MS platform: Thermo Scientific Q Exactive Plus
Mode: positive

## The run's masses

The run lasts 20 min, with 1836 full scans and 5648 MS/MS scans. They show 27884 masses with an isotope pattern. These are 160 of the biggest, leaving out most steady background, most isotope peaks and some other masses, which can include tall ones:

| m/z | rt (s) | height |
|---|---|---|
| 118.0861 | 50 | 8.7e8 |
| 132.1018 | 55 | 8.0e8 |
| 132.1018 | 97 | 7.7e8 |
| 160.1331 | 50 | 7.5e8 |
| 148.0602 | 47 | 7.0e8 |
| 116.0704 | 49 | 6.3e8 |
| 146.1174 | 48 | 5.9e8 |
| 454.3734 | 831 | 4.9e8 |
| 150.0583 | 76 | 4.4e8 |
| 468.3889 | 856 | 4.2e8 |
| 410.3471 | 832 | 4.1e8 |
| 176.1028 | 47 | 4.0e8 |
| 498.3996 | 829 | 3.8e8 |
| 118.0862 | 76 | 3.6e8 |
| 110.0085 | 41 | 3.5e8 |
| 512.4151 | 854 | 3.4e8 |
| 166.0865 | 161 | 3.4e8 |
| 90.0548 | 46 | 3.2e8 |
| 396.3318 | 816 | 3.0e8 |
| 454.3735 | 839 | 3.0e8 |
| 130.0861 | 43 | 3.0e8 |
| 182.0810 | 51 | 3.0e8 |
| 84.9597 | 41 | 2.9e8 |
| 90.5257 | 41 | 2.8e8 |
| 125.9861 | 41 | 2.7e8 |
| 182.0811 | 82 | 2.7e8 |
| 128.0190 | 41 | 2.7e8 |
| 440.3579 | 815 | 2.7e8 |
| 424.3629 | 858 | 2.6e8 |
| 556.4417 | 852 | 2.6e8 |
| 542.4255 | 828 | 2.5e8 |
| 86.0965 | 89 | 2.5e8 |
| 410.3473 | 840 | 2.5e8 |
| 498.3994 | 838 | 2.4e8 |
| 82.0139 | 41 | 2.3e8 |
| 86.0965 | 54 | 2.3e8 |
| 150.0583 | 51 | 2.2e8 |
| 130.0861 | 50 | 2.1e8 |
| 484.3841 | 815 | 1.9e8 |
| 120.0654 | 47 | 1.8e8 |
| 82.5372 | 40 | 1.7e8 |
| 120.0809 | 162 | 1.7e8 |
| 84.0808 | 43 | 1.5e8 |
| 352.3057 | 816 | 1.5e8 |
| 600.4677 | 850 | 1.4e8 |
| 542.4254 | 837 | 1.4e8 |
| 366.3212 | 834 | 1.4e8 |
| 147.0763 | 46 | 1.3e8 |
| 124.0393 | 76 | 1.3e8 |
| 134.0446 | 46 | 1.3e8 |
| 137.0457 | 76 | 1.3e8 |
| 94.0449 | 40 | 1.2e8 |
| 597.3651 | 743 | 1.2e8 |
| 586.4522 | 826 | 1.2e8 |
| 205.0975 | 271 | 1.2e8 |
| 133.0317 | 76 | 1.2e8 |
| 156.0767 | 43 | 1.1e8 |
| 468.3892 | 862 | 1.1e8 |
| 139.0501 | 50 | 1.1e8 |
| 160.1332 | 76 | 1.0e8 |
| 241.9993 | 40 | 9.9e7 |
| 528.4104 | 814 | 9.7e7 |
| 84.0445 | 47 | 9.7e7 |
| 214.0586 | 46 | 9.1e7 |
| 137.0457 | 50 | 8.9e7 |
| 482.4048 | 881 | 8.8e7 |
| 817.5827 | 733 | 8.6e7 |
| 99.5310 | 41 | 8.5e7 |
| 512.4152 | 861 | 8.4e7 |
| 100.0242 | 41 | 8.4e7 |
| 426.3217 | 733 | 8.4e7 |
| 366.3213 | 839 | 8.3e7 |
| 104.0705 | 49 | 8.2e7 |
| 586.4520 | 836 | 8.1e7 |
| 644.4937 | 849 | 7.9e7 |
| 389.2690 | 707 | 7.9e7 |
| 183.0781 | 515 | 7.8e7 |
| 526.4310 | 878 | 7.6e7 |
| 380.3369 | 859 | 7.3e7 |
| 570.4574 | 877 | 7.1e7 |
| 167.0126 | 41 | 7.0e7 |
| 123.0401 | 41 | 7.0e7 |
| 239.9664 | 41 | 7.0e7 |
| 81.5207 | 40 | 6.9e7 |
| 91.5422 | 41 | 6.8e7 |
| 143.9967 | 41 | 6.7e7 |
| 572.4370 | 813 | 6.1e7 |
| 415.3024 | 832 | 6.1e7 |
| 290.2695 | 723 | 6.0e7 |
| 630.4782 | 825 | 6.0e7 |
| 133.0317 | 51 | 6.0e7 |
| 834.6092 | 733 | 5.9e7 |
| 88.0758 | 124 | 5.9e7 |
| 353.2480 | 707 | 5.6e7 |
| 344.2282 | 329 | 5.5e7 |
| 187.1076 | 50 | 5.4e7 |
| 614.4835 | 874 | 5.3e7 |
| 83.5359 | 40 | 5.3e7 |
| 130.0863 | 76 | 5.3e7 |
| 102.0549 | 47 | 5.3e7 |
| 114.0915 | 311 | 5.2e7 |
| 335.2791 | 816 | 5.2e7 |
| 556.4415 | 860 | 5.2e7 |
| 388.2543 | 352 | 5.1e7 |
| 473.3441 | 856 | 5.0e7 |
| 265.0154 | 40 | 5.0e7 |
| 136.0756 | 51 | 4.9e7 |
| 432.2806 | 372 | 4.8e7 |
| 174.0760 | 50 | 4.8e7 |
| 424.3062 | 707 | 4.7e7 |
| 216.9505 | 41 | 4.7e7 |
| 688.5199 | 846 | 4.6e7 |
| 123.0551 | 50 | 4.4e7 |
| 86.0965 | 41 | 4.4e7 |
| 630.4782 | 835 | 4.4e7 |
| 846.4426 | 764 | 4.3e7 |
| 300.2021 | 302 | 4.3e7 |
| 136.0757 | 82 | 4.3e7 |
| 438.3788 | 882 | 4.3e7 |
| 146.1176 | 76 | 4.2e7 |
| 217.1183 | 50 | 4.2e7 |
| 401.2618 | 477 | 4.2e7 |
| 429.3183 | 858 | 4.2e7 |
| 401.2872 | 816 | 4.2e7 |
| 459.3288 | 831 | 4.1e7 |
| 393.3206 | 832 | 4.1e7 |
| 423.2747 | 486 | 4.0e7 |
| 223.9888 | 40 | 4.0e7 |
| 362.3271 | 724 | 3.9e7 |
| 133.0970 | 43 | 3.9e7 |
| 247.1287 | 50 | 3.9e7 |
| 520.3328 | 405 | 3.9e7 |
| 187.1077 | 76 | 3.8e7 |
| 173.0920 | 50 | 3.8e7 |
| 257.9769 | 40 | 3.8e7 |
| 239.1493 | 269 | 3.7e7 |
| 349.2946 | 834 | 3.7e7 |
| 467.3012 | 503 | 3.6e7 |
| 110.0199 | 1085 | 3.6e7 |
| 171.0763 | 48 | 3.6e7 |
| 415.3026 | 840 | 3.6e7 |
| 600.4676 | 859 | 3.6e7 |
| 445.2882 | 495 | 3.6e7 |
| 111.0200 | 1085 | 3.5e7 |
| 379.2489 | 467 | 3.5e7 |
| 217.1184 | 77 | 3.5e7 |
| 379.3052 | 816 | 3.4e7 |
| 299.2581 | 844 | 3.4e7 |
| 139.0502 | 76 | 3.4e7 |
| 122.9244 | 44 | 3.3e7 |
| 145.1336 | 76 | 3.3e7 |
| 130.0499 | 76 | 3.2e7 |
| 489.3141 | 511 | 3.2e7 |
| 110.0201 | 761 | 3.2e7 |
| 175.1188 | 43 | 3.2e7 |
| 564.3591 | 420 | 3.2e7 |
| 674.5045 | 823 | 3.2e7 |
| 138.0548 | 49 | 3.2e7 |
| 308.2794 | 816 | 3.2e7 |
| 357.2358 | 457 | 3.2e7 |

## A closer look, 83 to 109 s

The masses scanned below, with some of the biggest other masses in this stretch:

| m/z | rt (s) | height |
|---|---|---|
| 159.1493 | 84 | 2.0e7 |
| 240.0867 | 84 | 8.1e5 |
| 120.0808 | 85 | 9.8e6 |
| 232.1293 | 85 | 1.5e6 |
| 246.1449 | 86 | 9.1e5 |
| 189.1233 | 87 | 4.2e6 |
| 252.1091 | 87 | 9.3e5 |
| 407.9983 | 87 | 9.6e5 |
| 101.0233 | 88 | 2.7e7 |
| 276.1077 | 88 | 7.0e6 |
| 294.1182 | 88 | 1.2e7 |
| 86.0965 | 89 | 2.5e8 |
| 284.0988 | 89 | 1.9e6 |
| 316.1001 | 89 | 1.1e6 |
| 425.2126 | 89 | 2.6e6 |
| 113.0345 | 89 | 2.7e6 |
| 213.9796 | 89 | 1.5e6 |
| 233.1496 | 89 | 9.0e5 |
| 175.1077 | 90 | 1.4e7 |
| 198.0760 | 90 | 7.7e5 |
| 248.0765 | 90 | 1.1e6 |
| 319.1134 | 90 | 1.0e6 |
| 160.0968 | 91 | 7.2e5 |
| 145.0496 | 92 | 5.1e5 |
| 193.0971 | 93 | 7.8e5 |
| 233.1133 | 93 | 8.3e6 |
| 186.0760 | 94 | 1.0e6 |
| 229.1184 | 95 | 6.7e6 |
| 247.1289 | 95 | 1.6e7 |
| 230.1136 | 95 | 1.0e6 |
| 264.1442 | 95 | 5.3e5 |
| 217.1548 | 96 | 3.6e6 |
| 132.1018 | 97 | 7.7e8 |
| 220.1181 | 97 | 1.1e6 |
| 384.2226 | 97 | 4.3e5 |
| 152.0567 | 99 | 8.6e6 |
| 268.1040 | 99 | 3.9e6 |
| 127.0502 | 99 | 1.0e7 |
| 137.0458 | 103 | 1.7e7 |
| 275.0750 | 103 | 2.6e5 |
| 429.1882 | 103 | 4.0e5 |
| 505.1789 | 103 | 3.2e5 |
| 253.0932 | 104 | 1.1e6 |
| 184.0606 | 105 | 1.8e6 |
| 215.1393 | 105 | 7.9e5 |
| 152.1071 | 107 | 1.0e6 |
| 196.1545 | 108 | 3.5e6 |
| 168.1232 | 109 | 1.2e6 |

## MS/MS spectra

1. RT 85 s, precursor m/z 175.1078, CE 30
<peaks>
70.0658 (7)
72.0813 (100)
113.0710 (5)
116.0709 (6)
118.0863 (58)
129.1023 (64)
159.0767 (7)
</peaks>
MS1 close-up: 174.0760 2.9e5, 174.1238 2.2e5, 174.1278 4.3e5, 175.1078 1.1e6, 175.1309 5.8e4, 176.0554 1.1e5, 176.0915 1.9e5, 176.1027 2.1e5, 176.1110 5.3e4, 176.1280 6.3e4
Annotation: C7H14N2O3, seen as [M+H]+. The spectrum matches Gly-Val, O=C(CN)NC(C(=O)O)C(C)C (MSI level 2). Compound class: Organic acids and derivatives / Carboxylic acids and derivatives.
Peaks:
- 70.0658 = C4H8N+
- 72.0813 = C4H10N+ valine immonium
- 113.0710 = C5H9N2O+ (loss of C2H6O2)
- 116.0709 = C5H10NO2+ (loss of C2H5NO)
- 118.0863 = C5H12NO2+ (loss of C2H3NO)
- 129.1023 = C6H13N2O+ (loss of CH2O2)
- 159.0767 = C6H11N2O3+ (loss of CH4)

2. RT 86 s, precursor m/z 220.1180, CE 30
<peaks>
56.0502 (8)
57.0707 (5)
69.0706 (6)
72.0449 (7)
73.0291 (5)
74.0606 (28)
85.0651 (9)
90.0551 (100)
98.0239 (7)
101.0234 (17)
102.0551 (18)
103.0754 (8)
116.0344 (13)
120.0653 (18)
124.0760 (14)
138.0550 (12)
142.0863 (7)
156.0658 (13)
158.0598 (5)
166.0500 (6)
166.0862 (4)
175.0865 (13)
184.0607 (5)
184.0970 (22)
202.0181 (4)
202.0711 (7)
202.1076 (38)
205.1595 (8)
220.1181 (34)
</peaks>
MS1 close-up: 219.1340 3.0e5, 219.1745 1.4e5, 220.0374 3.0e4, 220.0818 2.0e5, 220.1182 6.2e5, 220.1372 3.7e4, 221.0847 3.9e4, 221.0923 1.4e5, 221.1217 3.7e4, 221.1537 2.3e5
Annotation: Formula C9H17NO5, ion [M+H]+. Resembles pantothenic acid (CC(C)(CO)C(O)C(=O)NCCC(=O)O) but not peak for peak; possibly an isomer. (Organic oxygen compounds > Organooxygen compounds).
Peaks:
- 57.0707 = C4H9+
- 69.0706 = C5H9+
- 72.0449 = C3H6NO+
- 73.0291 = C3H5O2+
- 85.0651 = C5H9O+
- 90.0551 = C3H8NO2+
- 98.0239 = C4H4NO2+
- 103.0754 = C5H11O2+
- 116.0344 = C4H6NO3+
- 124.0760 = C7H10NO+
- 142.0863 = C7H12NO2+ (loss of C2H6O3)
- 166.0862 = C9H12NO2+ (loss of 3 H2O)
- 184.0970 = C9H14NO3+ (loss of 2 H2O)
- 202.1076 = C9H16NO4+ (loss of H2O)
- 220.1181 = precursor

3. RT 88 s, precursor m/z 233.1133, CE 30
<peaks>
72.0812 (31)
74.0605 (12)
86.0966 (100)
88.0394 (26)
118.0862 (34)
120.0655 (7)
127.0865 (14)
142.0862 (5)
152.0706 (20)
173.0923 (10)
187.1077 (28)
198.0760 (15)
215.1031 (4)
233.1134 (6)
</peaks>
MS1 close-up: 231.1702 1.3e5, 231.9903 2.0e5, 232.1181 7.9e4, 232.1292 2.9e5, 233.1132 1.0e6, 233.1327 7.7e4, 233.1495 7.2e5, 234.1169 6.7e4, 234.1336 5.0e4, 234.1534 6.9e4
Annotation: Likely formula C9H16N2O5 ([M+H]+, ion C9H17N2O5+). Estimated probability 0.99. Likely class: Carboxylic acids and derivatives.
Chance of each structure for C9H16N2O5 [M+H]+:
- Aspartyl-Valine, CC(C)C(NC(=O)C(N)CC(=O)O)C(=O)O: 0.18
- other: 0.82
Peaks:
- 72.0812 = C4H10N+
- 74.0605 = C3H8NO+
- 86.0966 = C5H12N+
- 88.0394 = C3H6NO2+
- 118.0862 = C5H12NO2+
- 120.0655 = C4H10NO3+
- 127.0865 = C6H11N2O+
- 142.0862 = C7H12NO2+ (loss of C2H5NO3)
- 152.0706 = C8H10NO2+
- 173.0923 = C7H13N2O3+ (loss of C2H4O2)
- 187.1077 = C8H15N2O3+ (loss of CH2O2)
- 198.0760 = C9H12NO4+ (loss of H2O + NH3)
- 215.1031 = C9H15N2O4+ (loss of H2O)
- 233.1134 = precursor

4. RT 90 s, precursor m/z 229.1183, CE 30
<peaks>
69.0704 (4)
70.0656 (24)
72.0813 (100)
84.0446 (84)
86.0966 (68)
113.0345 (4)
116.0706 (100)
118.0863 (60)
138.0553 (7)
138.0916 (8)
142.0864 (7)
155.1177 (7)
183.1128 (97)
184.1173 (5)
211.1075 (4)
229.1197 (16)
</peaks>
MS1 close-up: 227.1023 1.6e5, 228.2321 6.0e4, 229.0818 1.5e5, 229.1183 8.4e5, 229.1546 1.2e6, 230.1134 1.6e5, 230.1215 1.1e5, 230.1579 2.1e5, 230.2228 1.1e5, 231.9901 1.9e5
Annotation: The ion is C10H17N2O4+. Estimated probability 1.00. Likely class: Carboxylic acids and derivatives. May be an in-source fragment.
Peaks:
- 69.0704 = C5H9+
- 70.0656 = C4H8N+
- 72.0813 = C4H10N+
- 84.0446 = C4H6NO+
- 86.0966 = C5H12N+
- 113.0345 = C4H5N2O2+
- 116.0706 = C5H10NO2+
- 118.0863 = C5H12NO2+
- 138.0553 = C7H8NO2+ (loss of C3H9NO2)
- 138.0916 = C8H12NO+ (loss of C2H5NO3)
- 142.0864 = C7H12NO2+ (loss of C3H5NO2)
- 155.1177 = C8H15N2O+ (loss of C2H2O3)
- 183.1128 = C9H15N2O2+ (loss of CH2O2)
- 211.1075 = C10H15N2O3+ (loss of H2O)
- 229.1197 = precursor

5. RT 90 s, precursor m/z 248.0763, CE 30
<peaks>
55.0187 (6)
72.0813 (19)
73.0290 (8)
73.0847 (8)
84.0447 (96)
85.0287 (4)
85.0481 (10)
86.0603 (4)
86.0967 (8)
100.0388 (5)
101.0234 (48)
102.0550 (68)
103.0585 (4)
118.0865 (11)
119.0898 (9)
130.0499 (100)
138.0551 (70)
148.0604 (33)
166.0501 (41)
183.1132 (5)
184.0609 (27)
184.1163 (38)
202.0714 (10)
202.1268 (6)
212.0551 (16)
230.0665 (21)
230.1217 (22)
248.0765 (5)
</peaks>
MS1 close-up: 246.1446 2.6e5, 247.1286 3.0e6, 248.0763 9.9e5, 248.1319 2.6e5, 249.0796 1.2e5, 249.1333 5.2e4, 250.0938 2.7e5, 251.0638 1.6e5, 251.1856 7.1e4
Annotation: Tentatively N(2)-Succinylglutamate, O=C(O)CCC(=O)NC(CCC(=O)O)C(=O)O (C9H13NO7, [M+H]+). Estimated probability 0.62. Likely class: Carboxylic acids and derivatives.
Chance of each structure for C9H13NO7 [M+H]+:
- N(2)-Succinylglutamate, O=C(O)CCC(=O)NC(CCC(=O)O)C(=O)O: 0.62
- other: 0.38
Peaks:
- 55.0187 = C3H3O+
- 72.0813 = C4H10N+
- 73.0290 = C3H5O2+
- 84.0447 = C4H6NO+
- 85.0287 = C4H5O2+
- 86.0603 = C4H8NO+
- 86.0967 = C5H12N+
- 100.0388 = C4H6NO2+
- 101.0234 = C4H5O3+
- 102.0550 = C4H8NO2+
- 118.0865 = C5H12NO2+
- 130.0499 = C5H8NO3+
- 138.0551 = C7H8NO2+
- 148.0604 = C5H10NO4+
- 166.0501 = C8H8NO3+
- 184.0609 = C8H10NO4+ (loss of CH2O2 + H2O)
- 202.0714 = C8H12NO5+ (loss of CH2O2)
- 212.0551 = C9H10NO5+ (loss of 2 H2O)
- 230.0665 = C9H12NO6+ (loss of H2O)
- 248.0765 = precursor

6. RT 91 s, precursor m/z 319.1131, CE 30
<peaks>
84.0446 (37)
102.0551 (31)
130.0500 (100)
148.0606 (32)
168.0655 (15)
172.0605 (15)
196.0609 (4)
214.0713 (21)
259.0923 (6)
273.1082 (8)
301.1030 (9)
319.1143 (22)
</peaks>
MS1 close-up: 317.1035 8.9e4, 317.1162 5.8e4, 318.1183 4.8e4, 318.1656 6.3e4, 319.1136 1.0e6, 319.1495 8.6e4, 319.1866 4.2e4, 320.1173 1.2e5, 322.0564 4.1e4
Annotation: Level 3: related to the [M+H]+ ion of .gamma.-Glutamyl-L-glutamic Acid, NC(CCC(=O)NC(CCC(=O)O)C(=O)O)C(=O)O, with +C2H2O (+42.0106 Da). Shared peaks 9, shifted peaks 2. Likely C12H18N2O8, observed as [M+H]+. Likely change: an acetyl group added. Treat the relationship as a lead only.
Peaks:
- 84.0446 = C4H6NO+
- 102.0551 = C4H8NO2+
- 130.0500 = C5H8NO3+
- 148.0606 = C5H10NO4+
- 168.0655 = C8H10NO3+
- 172.0605 = C7H10NO4+
- 196.0609 = C9H10NO4+
- 214.0713 = C9H12NO5+
- 259.0923 = C10H15N2O6+ (loss of C2H4O2)
- 301.1030 = C12H17N2O7+ (loss of H2O)
- 319.1143 = precursor

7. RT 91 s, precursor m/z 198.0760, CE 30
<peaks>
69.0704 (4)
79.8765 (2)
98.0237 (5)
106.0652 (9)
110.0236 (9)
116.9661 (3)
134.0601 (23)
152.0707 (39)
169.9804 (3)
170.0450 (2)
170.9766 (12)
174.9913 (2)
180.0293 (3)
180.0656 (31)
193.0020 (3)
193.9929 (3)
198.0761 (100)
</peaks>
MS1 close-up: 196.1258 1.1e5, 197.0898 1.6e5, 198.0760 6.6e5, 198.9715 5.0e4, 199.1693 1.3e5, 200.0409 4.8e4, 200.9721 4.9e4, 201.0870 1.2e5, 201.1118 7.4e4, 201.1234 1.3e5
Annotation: The ion is C9H12NO4+. May be an in-source fragment. Estimated probability 1.00.
Peaks:
- 69.0704 = C5H9+
- 98.0237 = C4H4NO2+
- 106.0652 = C7H8N+ (loss of C2H4O4)
- 110.0236 = C5H4NO2+ (loss of C4H8O2)
- 134.0601 = C8H8NO+ (loss of CH2O2 + H2O)
- 152.0707 = C8H10NO2+ (loss of CH2O2)
- 170.0450 = C7H8NO4+ (loss of C2H4)
- 180.0656 = C9H10NO3+ (loss of H2O)
- 198.0761 = precursor

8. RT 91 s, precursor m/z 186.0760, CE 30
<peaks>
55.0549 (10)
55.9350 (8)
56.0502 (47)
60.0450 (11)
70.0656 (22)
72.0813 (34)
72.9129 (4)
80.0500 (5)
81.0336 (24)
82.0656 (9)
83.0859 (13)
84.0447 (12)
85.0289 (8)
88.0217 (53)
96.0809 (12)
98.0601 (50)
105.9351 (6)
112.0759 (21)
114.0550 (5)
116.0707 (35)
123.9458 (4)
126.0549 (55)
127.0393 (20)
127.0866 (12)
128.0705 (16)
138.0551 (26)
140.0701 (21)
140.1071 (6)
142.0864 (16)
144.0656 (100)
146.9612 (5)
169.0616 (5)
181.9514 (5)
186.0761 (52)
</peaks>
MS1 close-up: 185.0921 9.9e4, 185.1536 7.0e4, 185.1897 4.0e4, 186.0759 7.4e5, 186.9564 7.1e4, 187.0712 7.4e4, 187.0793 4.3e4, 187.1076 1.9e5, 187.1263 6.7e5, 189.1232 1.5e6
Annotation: The ion is C8H12NO4+. Estimated probability 0.99.
Peaks:
- 55.0549 = C4H7+
- 56.0502 = C3H6N+
- 60.0450 = C2H6NO+
- 70.0656 = C4H8N+
- 72.0813 = C4H10N+
- 80.0500 = C5H6N+
- 81.0336 = C5H5O+
- 82.0656 = C5H8N+
- 83.0859 = C6H11+
- 84.0447 = C4H6NO+
- 85.0289 = C4H5O2+
- 96.0809 = C6H10N+ (loss of C2H2O4)
- 98.0601 = C5H8NO+ (loss of C3H4O3)
- 112.0759 = C6H10NO+ (loss of C2H2O3)
- 114.0550 = C5H8NO2+ (loss of C3H4O2)
- 116.0707 = C5H10NO2+ (loss of C3H2O2)
- 126.0549 = C6H8NO2+ (loss of C2H4O2)
- 127.0393 = C6H7O3+ (loss of C2H5NO)
- 128.0705 = C6H10NO2+ (loss of C2H2O2)
- 138.0551 = C7H8NO2+ (loss of CH4O2)
- 140.0701 = C7H10NO2+ (loss of CH2O2)
- 142.0864 = C7H12NO2+ (loss of CO2)
- 144.0656 = C6H10NO3+ (loss of C2H2O)
- 186.0761 = precursor

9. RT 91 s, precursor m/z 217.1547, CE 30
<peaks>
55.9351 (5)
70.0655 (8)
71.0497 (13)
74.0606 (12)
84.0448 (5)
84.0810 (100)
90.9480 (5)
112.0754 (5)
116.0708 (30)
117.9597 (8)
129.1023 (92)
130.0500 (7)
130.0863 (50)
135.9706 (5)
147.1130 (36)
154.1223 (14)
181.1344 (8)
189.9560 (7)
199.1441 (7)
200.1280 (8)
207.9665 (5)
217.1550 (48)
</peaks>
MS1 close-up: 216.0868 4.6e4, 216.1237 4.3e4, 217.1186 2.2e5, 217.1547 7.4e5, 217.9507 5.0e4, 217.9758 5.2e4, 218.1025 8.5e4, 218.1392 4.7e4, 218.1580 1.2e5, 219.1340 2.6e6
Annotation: C10H20N2O3, seen as [M+H]+. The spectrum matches Lys-C4:0, O=C(CCC)NC(CCCCN)C(=O)O (MSI level 2).
Peaks:
- 70.0655 = C4H8N+
- 71.0497 = C4H7O+
- 74.0606 = C3H8NO+
- 84.0810 = C5H10N+
- 112.0754 = C6H10NO+
- 116.0708 = C5H10NO2+
- 129.1023 = C6H13N2O+ (loss of C4H8O2)
- 130.0863 = C6H12NO2+ (loss of C4H9NO)
- 147.1130 = C6H15N2O2+ (loss of C4H6O)
- 154.1223 = C9H16NO+ (loss of CH5NO2)
- 181.1344 = C10H17N2O+ (loss of 2 H2O)
- 199.1441 = C10H19N2O2+ (loss of H2O)
- 200.1280 = C10H18NO3+ (loss of NH3)
- 217.1550 = precursor

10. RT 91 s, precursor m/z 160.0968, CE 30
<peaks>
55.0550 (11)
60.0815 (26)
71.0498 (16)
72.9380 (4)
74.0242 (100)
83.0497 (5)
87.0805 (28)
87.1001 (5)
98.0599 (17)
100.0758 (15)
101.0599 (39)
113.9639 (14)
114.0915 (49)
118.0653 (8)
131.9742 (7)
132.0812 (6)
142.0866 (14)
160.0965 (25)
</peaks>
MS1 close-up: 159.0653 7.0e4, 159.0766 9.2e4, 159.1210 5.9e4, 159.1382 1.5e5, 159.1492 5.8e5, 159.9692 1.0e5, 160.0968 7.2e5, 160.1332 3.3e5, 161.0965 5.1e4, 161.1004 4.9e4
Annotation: Likely formula C7H13NO3 ([M+H]+, ion C7H14NO3+). Estimated probability 0.94. Likely class: Carboxylic acids and derivatives.
Chance of each structure for C7H13NO3 [M+H]+:
- 2-amino-4-oxoheptanoic acid, CCCC(=O)CC(N)C(=O)O: 0.26
- 2-amino-5-methyl-4-oxohexanoic acid, CC(C)C(=O)CC(N)C(=O)O: 0.09
- other: 0.65
Peaks:
- 55.0550 = C4H7+
- 60.0815 = C3H10N+
- 71.0498 = C4H7O+ (loss of C3H7NO2)
- 74.0242 = C2H4NO2+ (loss of C5H10O)
- 83.0497 = C5H7O+ (loss of C2H7NO2)
- 87.0805 = C5H11O+ (loss of C2H3NO2)
- 98.0599 = C5H8NO+ (loss of C2H6O2)
- 100.0758 = C5H10NO+ (loss of C2H4O2)
- 101.0599 = C5H9O2+ (loss of C2H5NO)
- 114.0915 = C6H12NO+ (loss of CH2O2)
- 142.0866 = C7H12NO2+ (loss of H2O)
- 160.0965 = precursor

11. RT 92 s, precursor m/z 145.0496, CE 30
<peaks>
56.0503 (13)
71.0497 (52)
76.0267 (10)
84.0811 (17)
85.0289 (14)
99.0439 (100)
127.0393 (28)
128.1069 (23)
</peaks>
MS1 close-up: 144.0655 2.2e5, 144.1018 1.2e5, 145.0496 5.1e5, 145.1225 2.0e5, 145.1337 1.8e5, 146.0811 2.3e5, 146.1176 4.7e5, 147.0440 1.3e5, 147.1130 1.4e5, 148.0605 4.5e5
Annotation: Precursor ion composition C6H9O4+; no structure assigned.
Peaks:
- 71.0497 = C4H7O+ (loss of C2H2O3)
- 85.0289 = C4H5O2+ (loss of C2H4O2)
- 99.0439 = C5H7O2+ (loss of CH2O2)
- 127.0393 = C6H7O3+ (loss of H2O)

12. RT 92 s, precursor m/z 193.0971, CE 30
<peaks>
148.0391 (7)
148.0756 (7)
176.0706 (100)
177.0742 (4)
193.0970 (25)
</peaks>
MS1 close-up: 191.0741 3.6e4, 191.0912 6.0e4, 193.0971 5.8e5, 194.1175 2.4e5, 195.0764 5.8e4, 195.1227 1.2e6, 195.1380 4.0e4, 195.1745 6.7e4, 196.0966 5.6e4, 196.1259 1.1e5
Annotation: Tentative composition C10H13N2O2+. Estimated probability 0.68.
Chance of each structure for C10H12N2O2 [M+H]+:
- 3-(2-aminoethyl)-5-hydroxy-1,3-dihydroindol-2-one, NCCC1C(=O)Nc2ccc(O)cc21: 0.33
- other: 0.67
Peaks:
- 148.0391 = C8H6NO2+ (loss of C2H7N)
- 148.0756 = C9H10NO+ (loss of CH3NO)
- 176.0706 = C10H10NO2+ (loss of NH3)
- 193.0970 = precursor

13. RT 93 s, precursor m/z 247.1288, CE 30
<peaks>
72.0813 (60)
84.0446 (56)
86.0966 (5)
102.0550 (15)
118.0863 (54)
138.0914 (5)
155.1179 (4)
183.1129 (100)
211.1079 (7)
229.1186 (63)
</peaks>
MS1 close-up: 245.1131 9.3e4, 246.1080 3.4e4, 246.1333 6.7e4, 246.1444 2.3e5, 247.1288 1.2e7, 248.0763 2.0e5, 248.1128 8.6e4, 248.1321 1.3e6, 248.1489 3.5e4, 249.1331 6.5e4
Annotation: Tentatively H-glu-val-oh, CC(C)C(NC(=O)C(N)CCC(=O)O)C(=O)O or a related isomer (C10H18N2O5, [M+H]+). Estimated probability 0.66. Likely class: Carboxylic acids and derivatives.
Peaks:
- 72.0813 = C4H10N+
- 84.0446 = C4H6NO+
- 86.0966 = C5H12N+
- 102.0550 = C4H8NO2+
- 118.0863 = C5H12NO2+
- 138.0914 = C8H12NO+
- 155.1179 = C8H15N2O+ (loss of C2H4O4)
- 183.1129 = C9H15N2O2+ (loss of CH2O2 + H2O)
- 211.1079 = C10H15N2O3+ (loss of 2 H2O)
- 229.1186 = C10H17N2O4+ (loss of H2O)

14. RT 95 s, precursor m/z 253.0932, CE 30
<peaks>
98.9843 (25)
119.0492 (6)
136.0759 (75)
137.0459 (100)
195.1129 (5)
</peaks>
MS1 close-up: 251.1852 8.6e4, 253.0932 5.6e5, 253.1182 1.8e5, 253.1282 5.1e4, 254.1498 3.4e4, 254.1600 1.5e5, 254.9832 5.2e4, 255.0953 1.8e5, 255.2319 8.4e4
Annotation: Tentatively Deoxyinosine, O=c1[nH]cnc2c1ncn2C1CC(O)C(CO)O1 or a related isomer (C10H12N4O4, [M+H]+). Estimated probability 0.59.
Chance of each structure for C10H12N4O4 [M+H]+:
- Deoxyinosine, O=c1[nH]cnc2c1ncn2C1CC(O)C(CO)O1: 0.36
- other: 0.64
Peaks:
- 119.0492 = C8H7O+
- 136.0759 = C8H10NO+
- 137.0459 = C5H5N4O+

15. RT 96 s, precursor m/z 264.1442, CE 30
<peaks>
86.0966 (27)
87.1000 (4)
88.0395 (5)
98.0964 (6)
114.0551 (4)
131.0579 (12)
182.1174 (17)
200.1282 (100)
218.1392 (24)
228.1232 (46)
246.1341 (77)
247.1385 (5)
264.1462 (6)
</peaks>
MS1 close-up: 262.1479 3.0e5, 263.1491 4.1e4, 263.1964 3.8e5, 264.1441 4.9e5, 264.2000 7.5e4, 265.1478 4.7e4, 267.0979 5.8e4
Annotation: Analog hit: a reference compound | CC(C)(C)C(N)C(=O)OCC(=O)C(O)C(O)C(O)CO | [M+H]+ | delta -30.0106 | -CH2O. 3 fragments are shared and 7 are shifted. So [M+H]+ of C11H21NO6. Treat the relationship as a lead only.
Peaks:
- 86.0966 = C5H12N+
- 98.0964 = C6H12N+
- 182.1174 = C10H16NO2+
- 200.1282 = C10H18NO3+ (loss of CH2O2 + H2O)
- 218.1392 = C10H20NO4+ (loss of CH2O2)
- 228.1232 = C11H18NO4+ (loss of 2 H2O)
- 246.1341 = C11H20NO5+ (loss of H2O)
- 264.1462 = precursor

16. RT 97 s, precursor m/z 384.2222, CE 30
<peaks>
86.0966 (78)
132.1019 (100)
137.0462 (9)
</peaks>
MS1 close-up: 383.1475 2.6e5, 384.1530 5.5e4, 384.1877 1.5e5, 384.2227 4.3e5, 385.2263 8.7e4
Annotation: Low-mass fragments fit 132.1019 C6H14NO2+, 86.0966 C5H12N+. Formula candidates: C16H34NO9+ 0.16.

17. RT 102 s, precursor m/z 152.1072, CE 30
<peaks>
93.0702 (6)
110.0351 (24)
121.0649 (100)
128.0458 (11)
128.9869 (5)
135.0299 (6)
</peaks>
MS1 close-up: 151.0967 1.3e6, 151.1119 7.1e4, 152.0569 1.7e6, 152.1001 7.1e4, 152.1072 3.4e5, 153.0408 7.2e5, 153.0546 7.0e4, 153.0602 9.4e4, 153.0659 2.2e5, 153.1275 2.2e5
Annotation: Tentative composition C9H14NO+. The call may need more than this one scan. Estimated probability 0.65. The spectrum may be mixed.
Peaks:
- 93.0702 = C7H9+ (loss of C2H5NO)
- 121.0649 = C8H9O+ (loss of CH5N)

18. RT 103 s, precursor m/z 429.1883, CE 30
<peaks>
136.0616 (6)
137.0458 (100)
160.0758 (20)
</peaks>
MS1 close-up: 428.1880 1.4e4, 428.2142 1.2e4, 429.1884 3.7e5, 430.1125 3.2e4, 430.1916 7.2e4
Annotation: Low-mass fragments fit 137.0458 C5H5N4O+, 136.0616 C5H6N5+. Formula candidates: C20H25N6O5+ 0.23; C21H26FN6OS+ 0.16.

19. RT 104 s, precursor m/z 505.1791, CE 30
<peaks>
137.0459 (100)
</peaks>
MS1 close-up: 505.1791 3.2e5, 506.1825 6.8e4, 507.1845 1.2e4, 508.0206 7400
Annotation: Comes out with scan 14, and the two masses fit one molecule, C10H12N4O4, as [M+H]+ there and [2M+H]+ here. That would make the ion C20H25N8O8+.
Peaks:
- 137.0459 = C5H5N4O+

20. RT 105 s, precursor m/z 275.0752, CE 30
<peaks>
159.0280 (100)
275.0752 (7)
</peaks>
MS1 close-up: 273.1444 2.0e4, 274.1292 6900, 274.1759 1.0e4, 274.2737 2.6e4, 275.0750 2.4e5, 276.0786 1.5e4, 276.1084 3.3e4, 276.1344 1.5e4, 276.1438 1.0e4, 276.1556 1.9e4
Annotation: Comes out with scan 14, and the two masses fit one molecule, C10H12N4O4, as [M+H]+ there and [M+Na]+ here. Tentatively Deoxyinosine, O=c1[nH]cnc2c1ncn2C1CC(O)C(CO)O1 (C10H12N4O4, [M+Na]+). Estimated probability 0.58. Likely class: Purine nucleosides.
Chance of each structure for C10H12N4O4 [M+Na]+:
- Deoxyinosine, O=c1[nH]cnc2c1ncn2C1CC(O)C(CO)O1: 0.58
- other: 0.42
Peaks:
- 159.0280 = C5H4N4NaO+
- 275.0752 = precursor

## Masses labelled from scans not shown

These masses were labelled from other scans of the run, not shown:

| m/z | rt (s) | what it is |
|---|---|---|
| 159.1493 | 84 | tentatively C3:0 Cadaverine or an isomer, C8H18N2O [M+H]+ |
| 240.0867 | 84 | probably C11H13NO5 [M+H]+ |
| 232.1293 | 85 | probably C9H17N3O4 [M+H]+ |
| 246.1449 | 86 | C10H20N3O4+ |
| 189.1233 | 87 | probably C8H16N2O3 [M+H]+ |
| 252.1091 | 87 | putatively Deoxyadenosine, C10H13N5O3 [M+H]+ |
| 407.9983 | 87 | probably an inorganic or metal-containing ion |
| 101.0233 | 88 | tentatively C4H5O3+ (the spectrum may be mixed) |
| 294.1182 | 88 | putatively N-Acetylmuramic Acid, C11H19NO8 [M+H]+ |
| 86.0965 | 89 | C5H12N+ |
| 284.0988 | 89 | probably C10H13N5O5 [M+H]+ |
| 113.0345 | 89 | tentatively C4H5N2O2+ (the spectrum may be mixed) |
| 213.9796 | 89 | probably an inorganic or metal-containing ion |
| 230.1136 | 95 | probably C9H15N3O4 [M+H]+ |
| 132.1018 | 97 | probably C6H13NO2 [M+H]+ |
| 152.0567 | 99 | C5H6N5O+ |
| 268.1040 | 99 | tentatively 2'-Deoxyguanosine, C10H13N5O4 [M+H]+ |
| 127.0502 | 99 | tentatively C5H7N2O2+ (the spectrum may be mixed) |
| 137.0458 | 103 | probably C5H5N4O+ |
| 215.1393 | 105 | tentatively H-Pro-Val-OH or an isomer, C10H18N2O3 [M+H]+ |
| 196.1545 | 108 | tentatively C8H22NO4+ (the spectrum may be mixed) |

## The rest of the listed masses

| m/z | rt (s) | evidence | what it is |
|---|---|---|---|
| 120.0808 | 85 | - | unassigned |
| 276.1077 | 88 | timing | probably [M+H-H2O]+ of the molecule that gives 294.1182 (putatively N-Acetylmuramic Acid) |
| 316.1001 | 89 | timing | probably [M+Na]+ of the molecule that gives 294.1182 (putatively N-Acetylmuramic Acid) |
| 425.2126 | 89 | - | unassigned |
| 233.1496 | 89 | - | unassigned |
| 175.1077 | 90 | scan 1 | putatively Gly-Val, C7H14N2O3 [M+H]+ |
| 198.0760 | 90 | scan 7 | C9H12NO4+ |
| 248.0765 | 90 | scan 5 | tentatively N(2)-Succinylglutamate, C9H13NO7 [M+H]+ |
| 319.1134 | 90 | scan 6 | probably C12H18N2O8 [M+H]+ |
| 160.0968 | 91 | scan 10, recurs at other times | probably C7H13NO3 [M+H]+ (perhaps background, or a peak's tail) |
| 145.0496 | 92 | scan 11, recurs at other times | C6H9O4+ (perhaps background, or a peak's tail) |
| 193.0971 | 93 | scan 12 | tentatively C10H13N2O2+ |
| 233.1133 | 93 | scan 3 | probably C9H16N2O5 [M+H]+ |
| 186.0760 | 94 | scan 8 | C8H12NO4+ |
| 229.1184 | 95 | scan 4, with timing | probably [M+H-H2O]+ of the molecule that gives 247.1289 (tentatively H-glu-val-oh or an isomer) |
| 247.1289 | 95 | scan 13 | tentatively H-glu-val-oh or an isomer, C10H18N2O5 [M+H]+ |
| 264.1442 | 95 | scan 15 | probably C11H21NO6 [M+H]+ |
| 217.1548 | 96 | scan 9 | putatively Lys-C4:0, C10H20N2O3 [M+H]+ |
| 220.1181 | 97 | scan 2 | tentatively pantothenic acid or an isomer, C9H17NO5 [M+H]+ |
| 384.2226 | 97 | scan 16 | unassigned |
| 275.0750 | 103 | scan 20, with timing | probably [M+Na]+ of the molecule that gives 253.0932 (tentatively Deoxyinosine or an isomer) |
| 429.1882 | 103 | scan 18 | unassigned |
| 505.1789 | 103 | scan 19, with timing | probably [2M+H]+ of the molecule that gives 253.0932 (tentatively Deoxyinosine or an isomer) |
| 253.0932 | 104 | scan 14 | tentatively Deoxyinosine or an isomer, C10H12N4O4 [M+H]+ |
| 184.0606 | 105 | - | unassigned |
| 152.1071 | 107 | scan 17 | tentatively C9H14NO+ (the spectrum may be mixed) |
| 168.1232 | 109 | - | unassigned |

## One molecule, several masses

- At 88 s, 3 masses probably come from one molecule, putatively N-Acetylmuramic Acid (C11H19NO8): 294.1182 [M+H]+, 316.1001 [M+Na]+ and 276.1077 [M+H-H2O]+.
- At 95 s, 2 masses probably come from one molecule, tentatively H-glu-val-oh or an isomer (C10H18N2O5): 247.1289 [M+H]+ and 229.1184 [M+H-H2O]+.
- At 104 s, 3 masses probably come from one molecule, tentatively Deoxyinosine or an isomer (C10H12N4O4): 253.0932 [M+H]+, 275.0750 [M+Na]+ and 505.1789 [2M+H]+.